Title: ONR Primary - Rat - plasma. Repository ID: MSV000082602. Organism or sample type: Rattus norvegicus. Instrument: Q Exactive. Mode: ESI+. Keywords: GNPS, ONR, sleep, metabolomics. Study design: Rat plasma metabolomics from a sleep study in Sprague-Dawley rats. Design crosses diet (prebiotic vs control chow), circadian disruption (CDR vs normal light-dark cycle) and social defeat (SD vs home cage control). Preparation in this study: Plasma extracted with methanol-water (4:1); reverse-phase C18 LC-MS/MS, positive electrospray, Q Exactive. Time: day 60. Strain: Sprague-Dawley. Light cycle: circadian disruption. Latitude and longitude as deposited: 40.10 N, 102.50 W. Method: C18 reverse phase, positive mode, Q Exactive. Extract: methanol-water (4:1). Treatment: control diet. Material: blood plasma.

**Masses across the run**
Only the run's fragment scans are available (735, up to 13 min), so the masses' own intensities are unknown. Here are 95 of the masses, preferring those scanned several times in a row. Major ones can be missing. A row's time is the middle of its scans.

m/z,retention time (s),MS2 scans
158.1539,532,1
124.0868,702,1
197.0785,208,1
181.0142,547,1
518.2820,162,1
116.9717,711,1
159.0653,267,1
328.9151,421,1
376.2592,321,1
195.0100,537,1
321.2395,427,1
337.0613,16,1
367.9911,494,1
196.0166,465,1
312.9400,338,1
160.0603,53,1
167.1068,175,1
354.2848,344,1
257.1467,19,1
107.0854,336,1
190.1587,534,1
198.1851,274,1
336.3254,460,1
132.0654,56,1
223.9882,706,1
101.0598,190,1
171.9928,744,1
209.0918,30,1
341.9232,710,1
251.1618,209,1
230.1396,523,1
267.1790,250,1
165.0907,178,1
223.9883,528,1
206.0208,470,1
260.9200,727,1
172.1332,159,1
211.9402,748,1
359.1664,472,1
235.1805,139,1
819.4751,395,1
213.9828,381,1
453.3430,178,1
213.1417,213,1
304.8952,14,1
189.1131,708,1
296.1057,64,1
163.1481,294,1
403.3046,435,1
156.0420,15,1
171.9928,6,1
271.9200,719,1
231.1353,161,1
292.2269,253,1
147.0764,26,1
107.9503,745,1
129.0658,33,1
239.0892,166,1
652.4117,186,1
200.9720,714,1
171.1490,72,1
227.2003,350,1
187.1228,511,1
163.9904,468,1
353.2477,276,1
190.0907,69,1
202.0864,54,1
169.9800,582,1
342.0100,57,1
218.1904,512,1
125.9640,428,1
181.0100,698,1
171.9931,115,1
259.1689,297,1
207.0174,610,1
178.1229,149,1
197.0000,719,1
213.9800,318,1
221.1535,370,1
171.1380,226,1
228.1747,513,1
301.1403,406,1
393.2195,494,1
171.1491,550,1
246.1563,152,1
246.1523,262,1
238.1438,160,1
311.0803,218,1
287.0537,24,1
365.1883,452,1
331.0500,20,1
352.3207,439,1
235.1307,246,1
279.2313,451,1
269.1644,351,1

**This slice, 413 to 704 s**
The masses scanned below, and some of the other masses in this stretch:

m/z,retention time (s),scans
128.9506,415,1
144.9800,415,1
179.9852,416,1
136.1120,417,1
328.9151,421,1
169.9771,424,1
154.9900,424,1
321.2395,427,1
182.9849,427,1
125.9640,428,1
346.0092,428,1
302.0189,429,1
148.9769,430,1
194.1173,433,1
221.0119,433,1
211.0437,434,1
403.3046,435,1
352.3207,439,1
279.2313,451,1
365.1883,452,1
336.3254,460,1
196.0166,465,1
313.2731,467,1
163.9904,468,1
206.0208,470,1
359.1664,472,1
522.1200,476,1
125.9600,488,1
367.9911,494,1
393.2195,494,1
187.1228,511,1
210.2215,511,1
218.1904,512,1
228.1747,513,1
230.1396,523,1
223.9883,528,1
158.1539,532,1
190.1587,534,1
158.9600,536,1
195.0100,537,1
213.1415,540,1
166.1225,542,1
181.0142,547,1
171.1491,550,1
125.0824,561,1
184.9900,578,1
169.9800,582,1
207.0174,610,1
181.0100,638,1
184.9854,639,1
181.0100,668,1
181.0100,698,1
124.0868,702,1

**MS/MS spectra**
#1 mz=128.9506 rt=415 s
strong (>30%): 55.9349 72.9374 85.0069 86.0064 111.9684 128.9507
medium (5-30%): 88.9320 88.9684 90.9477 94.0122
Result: Likely inorganic or metal-containing ion. (p = 0.80)

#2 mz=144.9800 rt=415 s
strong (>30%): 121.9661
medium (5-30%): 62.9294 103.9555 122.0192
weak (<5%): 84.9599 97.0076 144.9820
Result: Likely inorganic or metal-containing ion. (p = 0.80)

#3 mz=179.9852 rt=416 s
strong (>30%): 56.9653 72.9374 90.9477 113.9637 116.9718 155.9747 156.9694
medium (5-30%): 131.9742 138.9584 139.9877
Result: Probably not a sample metabolite as such: iron adduct ion, FeC5H6N3O+. (p = 0.94)

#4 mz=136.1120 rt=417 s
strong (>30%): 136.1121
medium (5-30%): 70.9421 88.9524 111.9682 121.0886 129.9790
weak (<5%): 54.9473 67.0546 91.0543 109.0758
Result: Composition C9H14N+; not identified further.

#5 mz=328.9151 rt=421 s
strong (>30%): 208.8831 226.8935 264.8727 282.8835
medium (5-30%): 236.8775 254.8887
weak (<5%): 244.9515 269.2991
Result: Likely inorganic or metal-containing ion. (p = 0.80)

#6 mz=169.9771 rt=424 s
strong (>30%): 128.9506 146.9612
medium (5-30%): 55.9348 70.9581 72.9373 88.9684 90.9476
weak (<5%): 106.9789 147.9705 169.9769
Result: Likely inorganic or metal-containing ion. (p = 0.80)

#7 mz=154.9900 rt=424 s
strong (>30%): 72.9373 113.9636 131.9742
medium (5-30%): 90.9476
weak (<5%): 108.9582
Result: Likely inorganic or metal-containing ion. (p = 0.80)

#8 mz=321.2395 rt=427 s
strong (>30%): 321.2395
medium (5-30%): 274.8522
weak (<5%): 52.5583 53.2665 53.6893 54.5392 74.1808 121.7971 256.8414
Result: Best ion formula, uncertain: C18H34NaO3+. Another ion of the same compound would help confirm this.

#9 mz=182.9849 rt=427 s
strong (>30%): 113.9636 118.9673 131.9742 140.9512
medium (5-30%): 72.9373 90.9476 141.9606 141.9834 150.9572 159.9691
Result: Likely inorganic or metal-containing ion. (p = 0.80)

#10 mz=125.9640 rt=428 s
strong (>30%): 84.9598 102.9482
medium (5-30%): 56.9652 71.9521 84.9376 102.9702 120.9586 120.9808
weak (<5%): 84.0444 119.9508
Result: Likely inorganic or metal-containing ion. (p = 0.80)

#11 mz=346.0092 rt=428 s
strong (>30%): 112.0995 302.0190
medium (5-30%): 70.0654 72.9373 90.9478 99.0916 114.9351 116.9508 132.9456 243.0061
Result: Probably not a sample metabolite as such: iron adduct ion, FeC10H14N2O8+. (p = 0.67)

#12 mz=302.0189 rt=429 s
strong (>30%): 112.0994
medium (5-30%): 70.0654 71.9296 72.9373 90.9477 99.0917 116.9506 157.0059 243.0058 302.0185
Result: Likely inorganic or metal-containing ion. This scan alone may not settle the call. (p = 0.78)

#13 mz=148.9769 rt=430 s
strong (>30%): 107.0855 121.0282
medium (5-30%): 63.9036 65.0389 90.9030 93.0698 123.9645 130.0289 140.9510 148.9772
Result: Likely inorganic or metal-containing ion. This scan alone may not settle the call. (p = 0.78)

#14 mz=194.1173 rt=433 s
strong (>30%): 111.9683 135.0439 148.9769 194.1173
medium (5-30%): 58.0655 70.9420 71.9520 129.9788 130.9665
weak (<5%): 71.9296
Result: Tentatively (4-carboxyphenyl)methyl-trimethylazanium, C[N+](C)(C)Cc1ccc(C(=O)O)cc1 (C11H16NO2, [M]+).

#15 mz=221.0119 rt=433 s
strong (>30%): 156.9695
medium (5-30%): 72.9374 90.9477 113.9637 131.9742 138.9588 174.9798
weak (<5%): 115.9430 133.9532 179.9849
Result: Likely inorganic or metal-containing ion. (p = 0.80)

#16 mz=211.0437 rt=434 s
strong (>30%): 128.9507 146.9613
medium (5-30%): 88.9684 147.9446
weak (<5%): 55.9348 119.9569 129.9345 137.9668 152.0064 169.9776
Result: Likely inorganic or metal-containing ion. (p = 0.80)

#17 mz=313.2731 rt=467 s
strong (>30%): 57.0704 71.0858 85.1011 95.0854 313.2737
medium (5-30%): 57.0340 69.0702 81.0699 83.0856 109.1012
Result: Composition C19H37O3+; not identified further. (p = 1.00). Class: Glycerolipids.
Fragment ions:
  313.2737 = precursor
  109.1012 = C8H13+
  95.0854 = C7H11+
  85.1011 = C6H13+
  83.0856 = C6H11+
  81.0699 = C6H9+
  71.0858 = C5H11+
  69.0702 = C5H9+
  57.0704 = C4H9+
  57.0340 = C3H5O+

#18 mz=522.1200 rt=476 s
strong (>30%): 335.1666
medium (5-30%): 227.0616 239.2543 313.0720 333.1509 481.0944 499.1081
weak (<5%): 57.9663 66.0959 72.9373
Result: Formula candidates: C27H24NO8S+ 0.08.

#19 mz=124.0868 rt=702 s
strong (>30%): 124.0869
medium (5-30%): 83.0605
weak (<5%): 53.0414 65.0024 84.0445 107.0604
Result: Composition C6H10N3+; not identified further. (p = 1.00).
Fragment ions:
  124.0869 = precursor
  107.0604 = C6H7N2+ (loss of NH3)
  83.0605 = C4H7N2+ (loss of C2H3N)

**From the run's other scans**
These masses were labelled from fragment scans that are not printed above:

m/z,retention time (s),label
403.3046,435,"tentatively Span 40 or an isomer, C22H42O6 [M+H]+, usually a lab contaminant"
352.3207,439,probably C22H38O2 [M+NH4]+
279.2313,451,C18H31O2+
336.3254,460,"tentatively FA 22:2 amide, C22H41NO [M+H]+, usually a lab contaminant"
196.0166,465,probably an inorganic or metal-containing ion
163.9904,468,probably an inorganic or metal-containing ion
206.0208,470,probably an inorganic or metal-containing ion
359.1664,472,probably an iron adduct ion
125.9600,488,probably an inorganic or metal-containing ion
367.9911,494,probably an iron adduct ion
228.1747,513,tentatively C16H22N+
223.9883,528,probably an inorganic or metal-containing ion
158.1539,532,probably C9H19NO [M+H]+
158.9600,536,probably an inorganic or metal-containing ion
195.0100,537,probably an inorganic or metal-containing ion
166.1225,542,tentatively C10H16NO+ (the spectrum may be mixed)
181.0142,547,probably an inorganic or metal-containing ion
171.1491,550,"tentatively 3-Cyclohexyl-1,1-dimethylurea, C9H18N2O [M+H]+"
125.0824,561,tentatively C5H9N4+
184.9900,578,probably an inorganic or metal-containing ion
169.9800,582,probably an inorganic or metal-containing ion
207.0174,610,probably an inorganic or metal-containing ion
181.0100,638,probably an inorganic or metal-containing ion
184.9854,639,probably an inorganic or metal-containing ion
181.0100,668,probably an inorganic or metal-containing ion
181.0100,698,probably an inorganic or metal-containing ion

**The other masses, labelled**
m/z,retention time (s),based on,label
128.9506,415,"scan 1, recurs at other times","probably an inorganic or metal-containing ion (perhaps background, or a peak's tail)"
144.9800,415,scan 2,probably an inorganic or metal-containing ion
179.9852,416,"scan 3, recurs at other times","probably an iron adduct ion (perhaps background, or a peak's tail)"
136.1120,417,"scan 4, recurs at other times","probably C9H14N+ (perhaps background, or a peak's tail)"
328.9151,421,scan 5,probably an inorganic or metal-containing ion
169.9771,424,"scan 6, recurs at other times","probably an inorganic or metal-containing ion (perhaps background, or a peak's tail)"
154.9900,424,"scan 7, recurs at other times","probably an inorganic or metal-containing ion (perhaps background, or a peak's tail)"
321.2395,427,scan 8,tentatively C18H34NaO3+
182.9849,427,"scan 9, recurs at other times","probably an inorganic or metal-containing ion (perhaps background, or a peak's tail)"
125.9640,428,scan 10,probably an inorganic or metal-containing ion
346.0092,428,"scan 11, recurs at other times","probably an iron adduct ion (perhaps background, or a peak's tail)"
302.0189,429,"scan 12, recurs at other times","probably an inorganic or metal-containing ion (perhaps background, or a peak's tail)"
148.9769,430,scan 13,probably an inorganic or metal-containing ion
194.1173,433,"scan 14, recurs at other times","tentatively (4-carboxyphenyl)methyl-trimethylazanium, C11H16NO2 [M]+, usually a lab contaminant (perhaps background, or a peak's tail)"
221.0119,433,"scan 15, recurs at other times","probably an inorganic or metal-containing ion (perhaps background, or a peak's tail)"
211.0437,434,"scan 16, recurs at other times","probably an inorganic or metal-containing ion (perhaps background, or a peak's tail)"
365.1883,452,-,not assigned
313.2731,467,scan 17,C19H37O3+
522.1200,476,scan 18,not assigned
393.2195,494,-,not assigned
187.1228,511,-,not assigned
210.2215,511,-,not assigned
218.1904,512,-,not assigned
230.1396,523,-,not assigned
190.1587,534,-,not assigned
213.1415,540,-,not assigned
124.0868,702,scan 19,C6H10N3+